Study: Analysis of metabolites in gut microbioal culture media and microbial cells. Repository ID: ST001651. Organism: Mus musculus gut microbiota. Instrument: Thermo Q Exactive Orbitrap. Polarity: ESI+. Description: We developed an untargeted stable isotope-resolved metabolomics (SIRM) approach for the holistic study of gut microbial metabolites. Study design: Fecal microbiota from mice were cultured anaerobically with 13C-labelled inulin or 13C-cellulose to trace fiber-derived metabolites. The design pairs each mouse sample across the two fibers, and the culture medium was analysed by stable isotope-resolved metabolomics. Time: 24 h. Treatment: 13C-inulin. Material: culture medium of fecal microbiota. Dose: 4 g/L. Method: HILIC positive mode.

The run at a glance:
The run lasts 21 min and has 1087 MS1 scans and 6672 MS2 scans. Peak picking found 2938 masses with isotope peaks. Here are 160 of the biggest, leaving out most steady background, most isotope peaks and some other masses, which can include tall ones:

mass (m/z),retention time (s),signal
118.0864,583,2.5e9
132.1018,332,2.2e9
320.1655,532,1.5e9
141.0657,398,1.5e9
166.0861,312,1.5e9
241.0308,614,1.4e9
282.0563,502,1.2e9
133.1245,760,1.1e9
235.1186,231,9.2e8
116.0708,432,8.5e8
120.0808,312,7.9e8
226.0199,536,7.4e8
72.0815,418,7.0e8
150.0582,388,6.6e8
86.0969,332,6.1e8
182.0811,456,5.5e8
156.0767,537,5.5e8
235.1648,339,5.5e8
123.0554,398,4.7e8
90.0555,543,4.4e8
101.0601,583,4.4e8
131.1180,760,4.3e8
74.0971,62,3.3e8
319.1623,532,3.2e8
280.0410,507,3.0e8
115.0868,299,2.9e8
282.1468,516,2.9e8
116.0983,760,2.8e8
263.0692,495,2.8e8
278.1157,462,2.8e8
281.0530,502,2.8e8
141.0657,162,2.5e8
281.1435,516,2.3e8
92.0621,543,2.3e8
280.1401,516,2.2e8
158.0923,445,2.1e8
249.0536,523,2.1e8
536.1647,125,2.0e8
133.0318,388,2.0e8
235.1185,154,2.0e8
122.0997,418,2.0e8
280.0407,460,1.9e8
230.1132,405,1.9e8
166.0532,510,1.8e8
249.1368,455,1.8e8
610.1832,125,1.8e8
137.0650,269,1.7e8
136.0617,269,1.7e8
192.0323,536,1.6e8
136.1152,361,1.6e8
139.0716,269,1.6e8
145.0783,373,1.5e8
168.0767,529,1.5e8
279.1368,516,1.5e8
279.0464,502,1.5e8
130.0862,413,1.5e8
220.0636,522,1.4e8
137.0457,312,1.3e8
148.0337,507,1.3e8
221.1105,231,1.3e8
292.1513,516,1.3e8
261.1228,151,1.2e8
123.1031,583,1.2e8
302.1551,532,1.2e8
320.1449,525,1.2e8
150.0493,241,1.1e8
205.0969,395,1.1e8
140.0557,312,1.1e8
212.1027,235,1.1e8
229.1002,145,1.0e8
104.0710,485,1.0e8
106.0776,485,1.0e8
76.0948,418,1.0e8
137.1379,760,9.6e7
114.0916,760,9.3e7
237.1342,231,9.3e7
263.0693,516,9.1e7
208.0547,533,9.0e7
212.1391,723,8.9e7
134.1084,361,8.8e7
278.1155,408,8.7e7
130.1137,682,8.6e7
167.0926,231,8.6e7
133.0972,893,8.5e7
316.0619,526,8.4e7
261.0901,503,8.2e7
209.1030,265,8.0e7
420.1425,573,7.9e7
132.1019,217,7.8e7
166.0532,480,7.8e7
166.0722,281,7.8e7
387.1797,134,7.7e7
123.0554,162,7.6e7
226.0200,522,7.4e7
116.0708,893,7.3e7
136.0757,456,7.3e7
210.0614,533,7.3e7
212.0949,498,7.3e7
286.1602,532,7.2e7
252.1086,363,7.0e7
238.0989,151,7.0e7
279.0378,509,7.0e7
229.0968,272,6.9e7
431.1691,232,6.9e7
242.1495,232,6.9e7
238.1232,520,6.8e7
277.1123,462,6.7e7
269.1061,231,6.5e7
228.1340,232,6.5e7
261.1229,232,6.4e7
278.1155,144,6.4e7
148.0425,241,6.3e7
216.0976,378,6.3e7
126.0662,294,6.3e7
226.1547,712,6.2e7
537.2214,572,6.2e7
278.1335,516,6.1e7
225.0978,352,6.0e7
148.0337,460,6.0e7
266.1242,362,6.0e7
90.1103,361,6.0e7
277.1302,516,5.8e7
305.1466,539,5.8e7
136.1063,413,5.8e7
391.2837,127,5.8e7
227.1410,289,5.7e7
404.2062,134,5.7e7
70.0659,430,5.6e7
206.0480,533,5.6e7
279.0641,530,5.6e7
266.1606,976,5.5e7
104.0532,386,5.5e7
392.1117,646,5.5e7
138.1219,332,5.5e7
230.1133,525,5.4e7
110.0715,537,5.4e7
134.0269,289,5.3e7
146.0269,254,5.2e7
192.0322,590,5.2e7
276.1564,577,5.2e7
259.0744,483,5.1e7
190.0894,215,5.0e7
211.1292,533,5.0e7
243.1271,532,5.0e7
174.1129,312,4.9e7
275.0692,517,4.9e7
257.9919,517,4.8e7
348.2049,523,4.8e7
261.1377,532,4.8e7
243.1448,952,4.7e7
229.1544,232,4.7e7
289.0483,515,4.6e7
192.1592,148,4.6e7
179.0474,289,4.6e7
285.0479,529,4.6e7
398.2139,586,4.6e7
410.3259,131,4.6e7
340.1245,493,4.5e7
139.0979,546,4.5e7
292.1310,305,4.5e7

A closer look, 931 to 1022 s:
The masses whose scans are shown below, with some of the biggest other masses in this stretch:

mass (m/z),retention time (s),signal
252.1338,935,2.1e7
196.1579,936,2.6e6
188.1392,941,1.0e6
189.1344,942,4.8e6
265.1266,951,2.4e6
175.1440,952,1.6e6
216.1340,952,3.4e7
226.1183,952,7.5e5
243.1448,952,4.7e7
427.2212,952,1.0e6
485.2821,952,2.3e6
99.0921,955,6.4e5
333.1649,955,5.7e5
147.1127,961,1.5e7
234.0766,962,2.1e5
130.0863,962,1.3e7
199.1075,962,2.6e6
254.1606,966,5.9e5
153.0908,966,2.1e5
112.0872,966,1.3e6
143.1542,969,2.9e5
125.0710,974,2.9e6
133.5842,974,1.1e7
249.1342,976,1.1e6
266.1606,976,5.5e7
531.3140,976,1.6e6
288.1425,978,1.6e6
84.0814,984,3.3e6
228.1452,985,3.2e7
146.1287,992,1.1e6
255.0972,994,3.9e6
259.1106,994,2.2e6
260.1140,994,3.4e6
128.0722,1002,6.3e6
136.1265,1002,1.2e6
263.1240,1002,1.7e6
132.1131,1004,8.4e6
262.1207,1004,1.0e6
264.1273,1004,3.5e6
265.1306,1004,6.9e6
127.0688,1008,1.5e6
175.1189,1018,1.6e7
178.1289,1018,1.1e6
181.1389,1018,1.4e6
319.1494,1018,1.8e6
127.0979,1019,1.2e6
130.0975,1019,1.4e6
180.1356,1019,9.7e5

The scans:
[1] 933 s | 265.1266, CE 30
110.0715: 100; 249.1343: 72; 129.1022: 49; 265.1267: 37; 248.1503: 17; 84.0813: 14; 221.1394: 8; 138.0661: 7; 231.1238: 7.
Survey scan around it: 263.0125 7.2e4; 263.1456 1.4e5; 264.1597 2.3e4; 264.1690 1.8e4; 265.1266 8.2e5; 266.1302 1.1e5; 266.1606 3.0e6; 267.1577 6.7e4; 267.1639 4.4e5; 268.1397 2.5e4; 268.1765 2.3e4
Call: Composition C10H18N4NaO3+; not identified further. Likely class: Carboxylic acids and derivatives. Another ion of the same compound would help confirm this.
Fragment ions:
265.1267 precursor
138.0661 C6H8N3O+
129.1022 C6H13N2O+
110.0715 C5H8N3+
84.0813 C5H10N+

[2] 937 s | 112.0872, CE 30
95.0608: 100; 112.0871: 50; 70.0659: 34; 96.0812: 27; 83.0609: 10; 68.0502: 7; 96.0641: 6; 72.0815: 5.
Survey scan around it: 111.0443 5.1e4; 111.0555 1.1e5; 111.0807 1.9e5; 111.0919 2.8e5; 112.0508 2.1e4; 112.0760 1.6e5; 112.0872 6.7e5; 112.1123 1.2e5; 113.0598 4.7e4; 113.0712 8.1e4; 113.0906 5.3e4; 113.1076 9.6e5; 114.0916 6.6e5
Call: Likely Histamine, NCCc1c[nH]cn1 (C5H9N3, [M+H]+).
Ranked candidates for C5H9N3 [M+H]+:
Histamine, NCCc1c[nH]cn1 0.79
something else 0.21
Fragment ions:
112.0871 precursor
95.0608 C5H7N2+ (loss of NH3)
83.0609 C4H7N2+ (loss of CH3N)
72.0815 C4H10N+ (loss of CN2)
70.0659 C4H8N+ (loss of CH2N2)
68.0502 C4H6N+ (loss of CH4N2)

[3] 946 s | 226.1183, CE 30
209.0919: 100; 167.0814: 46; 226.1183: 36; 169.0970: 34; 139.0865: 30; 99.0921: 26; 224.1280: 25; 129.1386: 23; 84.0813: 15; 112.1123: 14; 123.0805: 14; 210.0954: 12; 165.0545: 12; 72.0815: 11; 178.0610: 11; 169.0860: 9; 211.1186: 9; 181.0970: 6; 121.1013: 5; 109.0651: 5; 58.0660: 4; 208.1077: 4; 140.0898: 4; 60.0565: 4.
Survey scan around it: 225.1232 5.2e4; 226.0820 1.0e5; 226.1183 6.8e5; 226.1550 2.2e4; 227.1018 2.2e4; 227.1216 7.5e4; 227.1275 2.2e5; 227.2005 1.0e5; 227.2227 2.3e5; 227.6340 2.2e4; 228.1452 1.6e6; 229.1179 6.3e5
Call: Tentative composition C10H16N3O3+.
Fragment ions:
226.1183 precursor
209.0919 C10H13N2O3+ (loss of NH3)
208.1077 C10H14N3O2+ (loss of H2O)
181.0970 C9H13N2O2+ (loss of CH3NO)
178.0610 C8H8N3O2+
169.0970 C8H13N2O2+ (loss of C2H3NO)
167.0814 C8H11N2O2+ (loss of C2H5NO)
165.0545 C9H9O3+ (loss of CH7N3)
139.0865 C7H11N2O+ (loss of C3H5NO2)
123.0805 C8H11O+
121.1013 C9H13+
112.1123 C7H14N+
109.0651 C7H9O+
99.0921 C5H11N2+
84.0813 C5H10N+
72.0815 C4H10N+
58.0660 C3H8N+

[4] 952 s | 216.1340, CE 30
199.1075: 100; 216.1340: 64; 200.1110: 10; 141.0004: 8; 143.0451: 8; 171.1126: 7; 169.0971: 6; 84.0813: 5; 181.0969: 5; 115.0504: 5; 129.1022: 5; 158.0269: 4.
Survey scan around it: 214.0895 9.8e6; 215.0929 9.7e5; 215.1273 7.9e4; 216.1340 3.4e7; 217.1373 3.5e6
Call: Composition C9H18N3O3+; not identified further. Likely class: Carboxylic acids and derivatives.
Fragment ions:
216.1340 precursor
199.1075 C9H15N2O3+ (loss of NH3)
181.0969 C9H13N2O2+ (loss of H2O + NH3)
171.1126 C8H15N2O2+ (loss of CH3NO)
169.0971 C8H13N2O2+ (loss of CH5NO)
143.0451 C5H7N2O3+ (loss of C4H11N)
129.1022 C6H13N2O+ (loss of C3H5NO2)
115.0504 C4H7N2O2+
84.0813 C5H10N+

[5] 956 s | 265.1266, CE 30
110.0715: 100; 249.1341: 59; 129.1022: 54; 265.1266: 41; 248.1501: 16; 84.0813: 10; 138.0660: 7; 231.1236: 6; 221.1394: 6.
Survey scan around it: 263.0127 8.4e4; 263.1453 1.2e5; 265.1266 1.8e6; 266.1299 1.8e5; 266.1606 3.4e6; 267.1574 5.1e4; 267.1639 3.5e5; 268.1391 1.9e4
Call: Composition C10H18N4NaO3+; not identified further. Likely class: Carboxylic acids and derivatives. Another ion of the same compound would help confirm this.
Fragment ions:
265.1266 precursor
138.0660 C6H8N3O+
129.1022 C6H13N2O+
110.0715 C5H8N3+
84.0813 C5H10N+

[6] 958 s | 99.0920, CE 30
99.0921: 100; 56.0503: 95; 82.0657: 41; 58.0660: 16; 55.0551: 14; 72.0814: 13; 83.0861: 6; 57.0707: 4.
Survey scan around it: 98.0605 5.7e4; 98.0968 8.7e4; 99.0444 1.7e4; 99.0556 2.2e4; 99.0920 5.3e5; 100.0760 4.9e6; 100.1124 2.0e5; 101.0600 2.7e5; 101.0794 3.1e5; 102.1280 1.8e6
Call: Appears at about the same time as scan 3, whose fragments include this mass, so it may be a piece broken off in the ion source. Going by this scan only: Composition C5H11N2+; not identified further.
Fragment ions:
99.0921 precursor
82.0657 C5H8N+ (loss of NH3)
72.0814 C4H10N+ (loss of HCN)
58.0660 C3H8N+ (loss of C2H3N)
57.0707 C4H9+ (loss of CH2N2)
56.0503 C3H6N+ (loss of C2H5N)
55.0551 C4H7+ (loss of CH4N2)

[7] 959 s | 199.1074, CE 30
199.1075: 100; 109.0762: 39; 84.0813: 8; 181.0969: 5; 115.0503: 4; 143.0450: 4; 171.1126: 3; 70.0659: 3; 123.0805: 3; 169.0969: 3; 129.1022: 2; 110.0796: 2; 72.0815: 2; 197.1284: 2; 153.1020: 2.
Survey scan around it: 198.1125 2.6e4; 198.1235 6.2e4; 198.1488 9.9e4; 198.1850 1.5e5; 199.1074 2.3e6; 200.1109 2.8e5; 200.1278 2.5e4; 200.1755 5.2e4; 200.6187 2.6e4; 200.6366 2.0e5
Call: Composition C9H15N2O3+; not identified further.
Fragment ions:
199.1075 precursor
181.0969 C9H13N2O2+ (loss of H2O)
171.1126 C8H15N2O2+ (loss of CO)
169.0969 C8H13N2O2+ (loss of CH2O)
153.1020 C8H13N2O+ (loss of CH2O2)
143.0450 C5H7N2O3+ (loss of C4H8)
129.1022 C6H13N2O+ (loss of C3H2O2)
123.0805 C8H11O+ (loss of CH4N2O2)
115.0503 C4H7N2O2+ (loss of C5H8O)
109.0762 C6H9N2+ (loss of C3H6O3)
84.0813 C5H10N+
72.0815 C4H10N+
70.0659 C4H8N+

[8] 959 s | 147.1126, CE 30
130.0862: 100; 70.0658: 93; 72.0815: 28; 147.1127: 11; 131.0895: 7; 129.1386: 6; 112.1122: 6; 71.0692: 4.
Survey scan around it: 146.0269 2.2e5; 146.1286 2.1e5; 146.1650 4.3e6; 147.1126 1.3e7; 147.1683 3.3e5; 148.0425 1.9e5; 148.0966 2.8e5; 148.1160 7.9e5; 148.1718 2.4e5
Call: Composition C6H15N2O2+; not identified further.
Fragment ions:
147.1127 precursor
130.0862 C6H12NO2+ (loss of NH3)
72.0815 C4H10N+ (loss of C2H5NO2)
70.0658 C4H8N+ (loss of C2H7NO2)

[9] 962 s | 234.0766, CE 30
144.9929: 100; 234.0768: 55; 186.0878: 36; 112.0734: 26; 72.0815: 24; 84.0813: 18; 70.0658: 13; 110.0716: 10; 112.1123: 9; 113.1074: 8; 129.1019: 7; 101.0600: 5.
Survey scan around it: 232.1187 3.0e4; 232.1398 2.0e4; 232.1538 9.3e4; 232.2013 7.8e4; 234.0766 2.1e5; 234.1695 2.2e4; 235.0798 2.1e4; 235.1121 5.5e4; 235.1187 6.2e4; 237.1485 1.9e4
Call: Tentative composition C7H17NNaO4S+. Another ion of the same compound would help confirm this.
Fragment ions:
234.0768 precursor
144.9929 C3H6NaO3S+ (loss of C4H11NO)
112.1123 C7H14N+
112.0734 C4H11NNaO+
101.0600 C5H9O2+
84.0813 C5H10N+
72.0815 C4H10N+
70.0658 C4H8N+

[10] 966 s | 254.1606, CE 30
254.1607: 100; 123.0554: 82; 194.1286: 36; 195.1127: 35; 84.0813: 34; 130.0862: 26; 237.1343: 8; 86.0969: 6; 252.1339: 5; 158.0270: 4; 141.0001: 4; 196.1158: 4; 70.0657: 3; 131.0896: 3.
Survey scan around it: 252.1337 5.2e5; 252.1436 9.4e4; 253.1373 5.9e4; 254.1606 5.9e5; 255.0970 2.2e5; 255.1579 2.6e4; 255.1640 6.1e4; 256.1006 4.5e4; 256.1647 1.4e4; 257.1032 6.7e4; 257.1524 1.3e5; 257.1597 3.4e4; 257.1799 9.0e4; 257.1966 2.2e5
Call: Likely formula C11H19N5O2 ([M+H]+, ion C11H20N5O2+). Likely class: Carboxylic acids and derivatives.
Fragment ions:
254.1607 precursor
237.1343 C11H17N4O2+ (loss of NH3)
195.1127 C10H15N2O2+ (loss of CH5N3)
194.1286 C10H16N3O+ (loss of CH4N2O)
130.0862 C6H12NO2+
123.0554 C6H7N2O+
86.0969 C5H12N+
84.0813 C5H10N+
70.0657 C4H8N+

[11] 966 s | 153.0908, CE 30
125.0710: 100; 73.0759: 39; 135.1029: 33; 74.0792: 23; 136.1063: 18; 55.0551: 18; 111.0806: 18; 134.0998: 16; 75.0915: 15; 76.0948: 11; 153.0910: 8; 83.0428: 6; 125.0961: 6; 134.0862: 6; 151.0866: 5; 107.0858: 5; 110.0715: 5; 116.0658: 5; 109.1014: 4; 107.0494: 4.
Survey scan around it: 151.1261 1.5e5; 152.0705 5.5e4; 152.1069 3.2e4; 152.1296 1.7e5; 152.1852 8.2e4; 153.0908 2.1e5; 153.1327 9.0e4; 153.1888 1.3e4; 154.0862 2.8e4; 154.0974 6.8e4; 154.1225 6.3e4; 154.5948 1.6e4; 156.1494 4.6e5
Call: Likely formula C9H12O2 ([M+H]+, ion C9H13O2+). Much of the strong signal is not assigned to this ion.

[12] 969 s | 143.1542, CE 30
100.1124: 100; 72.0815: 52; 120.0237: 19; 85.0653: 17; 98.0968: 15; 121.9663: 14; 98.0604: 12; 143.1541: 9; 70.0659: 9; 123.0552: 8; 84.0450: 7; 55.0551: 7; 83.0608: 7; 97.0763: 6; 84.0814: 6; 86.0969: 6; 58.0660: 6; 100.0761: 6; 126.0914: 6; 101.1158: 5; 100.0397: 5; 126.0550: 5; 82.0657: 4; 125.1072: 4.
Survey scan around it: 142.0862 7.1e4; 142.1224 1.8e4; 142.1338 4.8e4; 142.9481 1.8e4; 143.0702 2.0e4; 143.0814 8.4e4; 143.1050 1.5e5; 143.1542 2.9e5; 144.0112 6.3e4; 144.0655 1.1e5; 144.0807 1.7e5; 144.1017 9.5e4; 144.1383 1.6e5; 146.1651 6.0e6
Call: Composition C8H19N2+; not identified further.
Fragment ions:
143.1541 precursor
100.1124 C6H14N+ (loss of C2H5N)
98.0968 C6H12N+ (loss of C2H7N)
86.0969 C5H12N+ (loss of C3H7N)
84.0814 C5H10N+ (loss of C3H9N)
72.0815 C4H10N+ (loss of C4H9N)
70.0659 C4H8N+ (loss of C4H11N)
58.0660 C3H8N+ (loss of C5H11N)
55.0551 C4H7+ (loss of C4H12N2)

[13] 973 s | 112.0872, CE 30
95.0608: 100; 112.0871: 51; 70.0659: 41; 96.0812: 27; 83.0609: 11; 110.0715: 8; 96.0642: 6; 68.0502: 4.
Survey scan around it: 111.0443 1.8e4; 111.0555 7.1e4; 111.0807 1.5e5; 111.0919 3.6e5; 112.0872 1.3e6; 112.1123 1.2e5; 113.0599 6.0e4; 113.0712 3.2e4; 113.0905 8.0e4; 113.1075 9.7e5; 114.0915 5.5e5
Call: Likely Histamine, NCCc1c[nH]cn1 (C5H9N3, [M+H]+).
Ranked candidates for C5H9N3 [M+H]+:
Histamine, NCCc1c[nH]cn1 0.79
something else 0.21
Fragment ions:
112.0871 precursor
95.0608 C5H7N2+ (loss of NH3)
83.0609 C4H7N2+ (loss of CH3N)
70.0659 C4H8N+ (loss of CH2N2)
68.0502 C4H6N+ (loss of CH4N2)

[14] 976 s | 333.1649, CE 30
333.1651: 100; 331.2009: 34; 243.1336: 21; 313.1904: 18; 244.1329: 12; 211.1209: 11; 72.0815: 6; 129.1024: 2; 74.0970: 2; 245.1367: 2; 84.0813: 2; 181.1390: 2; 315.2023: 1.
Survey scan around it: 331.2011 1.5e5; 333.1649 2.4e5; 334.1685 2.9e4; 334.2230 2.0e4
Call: By mass alone: 74.0970 C4H12N+, 72.0815 C4H10N+. No formula scored well. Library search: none.

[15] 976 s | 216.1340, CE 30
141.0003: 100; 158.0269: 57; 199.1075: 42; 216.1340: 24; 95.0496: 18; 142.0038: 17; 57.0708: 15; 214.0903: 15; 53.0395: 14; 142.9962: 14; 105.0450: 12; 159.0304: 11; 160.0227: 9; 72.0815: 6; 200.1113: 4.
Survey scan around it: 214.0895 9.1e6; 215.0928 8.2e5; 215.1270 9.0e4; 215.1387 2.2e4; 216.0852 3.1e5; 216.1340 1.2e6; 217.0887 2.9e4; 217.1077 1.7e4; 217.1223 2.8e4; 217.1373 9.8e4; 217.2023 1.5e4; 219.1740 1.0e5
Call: Composition C9H18N3O3+; not identified further. Much of the strong signal is not assigned to this ion.

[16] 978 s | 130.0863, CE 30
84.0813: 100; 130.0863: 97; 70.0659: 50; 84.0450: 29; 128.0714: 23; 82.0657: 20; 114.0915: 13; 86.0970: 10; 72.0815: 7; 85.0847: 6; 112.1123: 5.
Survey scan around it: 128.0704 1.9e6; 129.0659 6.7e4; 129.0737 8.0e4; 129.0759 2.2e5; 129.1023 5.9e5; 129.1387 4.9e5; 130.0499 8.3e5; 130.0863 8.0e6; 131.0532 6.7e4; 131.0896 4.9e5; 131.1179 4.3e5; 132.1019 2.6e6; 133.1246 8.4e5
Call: This mass peaks at the same time as that of scan 8, which has this ion among its fragments, so it may be a piece formed before the scan. From this scan alone: Composition C6H12NO2+; not identified further. Likely class: Carboxylic acids and derivatives.
Fragment ions:
130.0863 precursor
86.0970 C5H12N+ (loss of CO2)
84.0813 C5H10N+ (loss of CH2O2)
84.0450 C4H6NO+ (loss of C2H6O)
82.0657 C5H8N+ (loss of CH4O2)
72.0815 C4H10N+ (loss of C2H2O2)
70.0659 C4H8N+ (loss of C2H4O2)

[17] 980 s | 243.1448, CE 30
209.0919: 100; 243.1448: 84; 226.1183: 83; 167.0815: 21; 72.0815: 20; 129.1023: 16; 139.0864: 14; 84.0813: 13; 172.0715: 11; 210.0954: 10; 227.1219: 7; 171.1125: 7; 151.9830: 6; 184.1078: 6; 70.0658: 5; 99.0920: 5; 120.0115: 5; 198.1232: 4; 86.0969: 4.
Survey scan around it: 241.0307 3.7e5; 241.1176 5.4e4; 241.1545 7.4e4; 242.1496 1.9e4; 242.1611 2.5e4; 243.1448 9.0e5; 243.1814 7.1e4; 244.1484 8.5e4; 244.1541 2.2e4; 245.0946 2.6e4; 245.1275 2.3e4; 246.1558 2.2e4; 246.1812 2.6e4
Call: This mass peaks at the same time as that of scan 1, and the two masses fit one molecule, C10H18N4O3, as [M+Na]+ there and [M+H]+ here. So this ion is probably C10H19N4O3+.
Ranked candidates for C10H18N4O3 [M+H]+:
2-amino-N-(2-oxoazepan-3-yl)butanediamide, NC(=O)CC(N)C(=O)NC1CCCCNC1=O 0.26
something else 0.74
Fragment ions:
243.1448 precursor
226.1183 C10H16N3O3+ (loss of NH3)
198.1232 C9H16N3O2+ (loss of CH3NO)
184.1078 C8H14N3O2+ (loss of C2H5NO)
172.0715 C6H10N3O3+ (loss of C4H9N)
171.1125 C8H15N2O2+ (loss of C2H4N2O)
167.0815 C8H11N2O2+ (loss of C2H8N2O)
139.0864 C7H11N2O+
129.1023 C6H13N2O+
99.0920 C5H11N2+
86.0969 C5H12N+
84.0813 C5H10N+
72.0815 C4H10N+
70.0658 C4H8N+

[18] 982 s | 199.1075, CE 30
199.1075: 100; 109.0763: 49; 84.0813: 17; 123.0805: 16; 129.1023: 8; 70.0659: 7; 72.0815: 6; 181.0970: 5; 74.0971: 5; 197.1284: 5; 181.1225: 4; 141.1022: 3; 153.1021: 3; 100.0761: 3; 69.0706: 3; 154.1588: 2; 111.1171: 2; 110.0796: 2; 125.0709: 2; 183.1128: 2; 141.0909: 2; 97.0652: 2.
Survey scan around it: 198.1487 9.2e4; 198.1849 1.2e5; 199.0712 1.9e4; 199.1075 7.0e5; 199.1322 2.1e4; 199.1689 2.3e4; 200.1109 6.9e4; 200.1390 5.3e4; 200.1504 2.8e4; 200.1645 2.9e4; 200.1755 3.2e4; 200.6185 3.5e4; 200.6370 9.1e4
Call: Composition C9H15N2O3+; not identified further.
Fragment ions:
199.1075 precursor
181.0970 C9H13N2O2+ (loss of H2O)
153.1021 C8H13N2O+ (loss of CH2O2)
141.1022 C7H13N2O+ (loss of C2H2O2)
141.0909 C8H13O2+ (loss of CH2N2O)
129.1023 C6H13N2O+ (loss of C3H2O2)
125.0709 C6H9N2O+ (loss of C3H6O2)
123.0805 C8H11O+ (loss of CH4N2O2)
111.1171 C8H15+ (loss of CN2O3)
109.0763 C6H9N2+ (loss of C3H6O3)
100.0761 C5H10NO+ (loss of C4H5NO2)
97.0652 C6H9O+
84.0813 C5H10N+
74.0971 C4H12N+
72.0815 C4H10N+
70.0659 C4H8N+
69.0706 C5H9+

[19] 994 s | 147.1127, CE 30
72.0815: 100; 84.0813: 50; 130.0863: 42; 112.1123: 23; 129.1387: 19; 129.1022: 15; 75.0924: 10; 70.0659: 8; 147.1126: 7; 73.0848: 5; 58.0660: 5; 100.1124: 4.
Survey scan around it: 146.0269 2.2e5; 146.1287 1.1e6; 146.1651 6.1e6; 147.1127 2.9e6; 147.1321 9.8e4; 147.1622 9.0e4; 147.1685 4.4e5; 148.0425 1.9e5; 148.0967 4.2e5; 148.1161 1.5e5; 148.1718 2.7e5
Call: Composition C6H15N2O2+; not identified further.
Fragment ions:
147.1126 precursor
130.0863 C6H12NO2+ (loss of NH3)
129.1022 C6H13N2O+ (loss of H2O)
84.0813 C5H10N+ (loss of CH5NO2)
75.0924 C3H11N2+ (loss of C3H4O2)
72.0815 C4H10N+ (loss of C2H5NO2)
70.0659 C4H8N+ (loss of C2H7NO2)
58.0660 C3H8N+ (loss of C3H7NO2)

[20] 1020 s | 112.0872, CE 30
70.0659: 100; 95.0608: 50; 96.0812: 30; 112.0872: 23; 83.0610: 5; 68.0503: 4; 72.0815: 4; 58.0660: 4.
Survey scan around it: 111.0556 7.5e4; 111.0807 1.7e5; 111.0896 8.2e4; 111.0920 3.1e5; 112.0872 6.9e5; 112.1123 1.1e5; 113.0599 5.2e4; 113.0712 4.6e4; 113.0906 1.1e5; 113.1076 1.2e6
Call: Likely Histamine, NCCc1c[nH]cn1 (C5H9N3, [M+H]+).
Ranked candidates for C5H9N3 [M+H]+:
Histamine, NCCc1c[nH]cn1 0.76
something else 0.24
Fragment ions:
112.0872 precursor
95.0608 C5H7N2+ (loss of NH3)
83.0610 C4H7N2+ (loss of CH3N)
72.0815 C4H10N+ (loss of CN2)
70.0659 C4H8N+ (loss of CH2N2)
68.0503 C4H6N+ (loss of CH4N2)
58.0660 C3H8N+ (loss of C2H2N2)

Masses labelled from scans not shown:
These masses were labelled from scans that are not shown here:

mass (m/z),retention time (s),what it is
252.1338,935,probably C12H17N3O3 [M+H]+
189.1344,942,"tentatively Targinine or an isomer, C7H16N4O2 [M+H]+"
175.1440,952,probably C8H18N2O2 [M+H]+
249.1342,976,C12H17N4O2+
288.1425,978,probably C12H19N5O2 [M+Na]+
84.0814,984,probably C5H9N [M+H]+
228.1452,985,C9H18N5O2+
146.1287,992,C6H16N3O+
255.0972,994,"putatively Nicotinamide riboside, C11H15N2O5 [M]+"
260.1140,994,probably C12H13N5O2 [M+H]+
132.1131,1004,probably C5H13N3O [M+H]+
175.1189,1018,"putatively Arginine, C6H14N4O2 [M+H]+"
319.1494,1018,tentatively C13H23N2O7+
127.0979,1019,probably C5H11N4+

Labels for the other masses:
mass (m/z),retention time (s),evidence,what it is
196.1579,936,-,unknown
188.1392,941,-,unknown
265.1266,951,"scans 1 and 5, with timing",probably [M+Na]+ of the molecule that gives 243.1448 (C10H18N4O3)
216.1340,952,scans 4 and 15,C9H18N3O3+
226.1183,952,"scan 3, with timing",probably [M+H-NH3]+ of the molecule that gives 243.1448 (C10H18N4O3)
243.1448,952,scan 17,"probably C10H19N4O3+, which with 265.1266, 485.2821 and 226.1183 fits [M+H]+ of C10H18N4O3"
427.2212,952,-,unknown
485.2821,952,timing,probably [2M+H]+ of the molecule that gives 243.1448 (C10H18N4O3)
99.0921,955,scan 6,C5H11N2+
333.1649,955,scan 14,unknown
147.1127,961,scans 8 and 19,C6H15N2O2+
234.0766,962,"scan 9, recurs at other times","tentatively C7H17NNaO4S+ (perhaps background, or a peak's tail)"
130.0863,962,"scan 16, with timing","C6H12NO2+, probably an in-source fragment of the molecule that gives 147.1127 (C6H15N2O2+)"
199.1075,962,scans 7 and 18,C9H15N2O3+
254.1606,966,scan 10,probably C11H19N5O2 [M+H]+
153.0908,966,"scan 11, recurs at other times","probably C9H12O2 [M+H]+ (the spectrum may be mixed) (perhaps background, or a peak's tail)"
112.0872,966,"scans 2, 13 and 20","likely Histamine, C5H9N3 [M+H]+"
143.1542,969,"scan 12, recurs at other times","C8H19N2+ (perhaps background, or a peak's tail)"
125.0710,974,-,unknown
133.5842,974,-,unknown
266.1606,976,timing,probably [M+H]+ of the molecule that gives 288.1425 (C12H19N5O2)
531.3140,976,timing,probably [2M+H]+ of the molecule that gives 288.1425 (C12H19N5O2)
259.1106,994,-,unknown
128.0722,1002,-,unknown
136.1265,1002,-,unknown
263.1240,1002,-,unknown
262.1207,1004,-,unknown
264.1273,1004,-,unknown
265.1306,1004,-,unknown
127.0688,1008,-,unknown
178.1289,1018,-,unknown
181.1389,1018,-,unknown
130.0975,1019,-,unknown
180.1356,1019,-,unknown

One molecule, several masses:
- At 952 s, 4 masses probably come from one molecule, C10H18N4O3: 243.1448 [M+H]+, 265.1266 [M+Na]+, 485.2821 [2M+H]+ and 226.1183 [M+H-NH3]+.
- At 978 s, 3 masses probably come from one molecule, C12H19N5O2: 288.1425 [M+Na]+, 266.1606 [M+H]+ and 531.3140 [2M+H]+.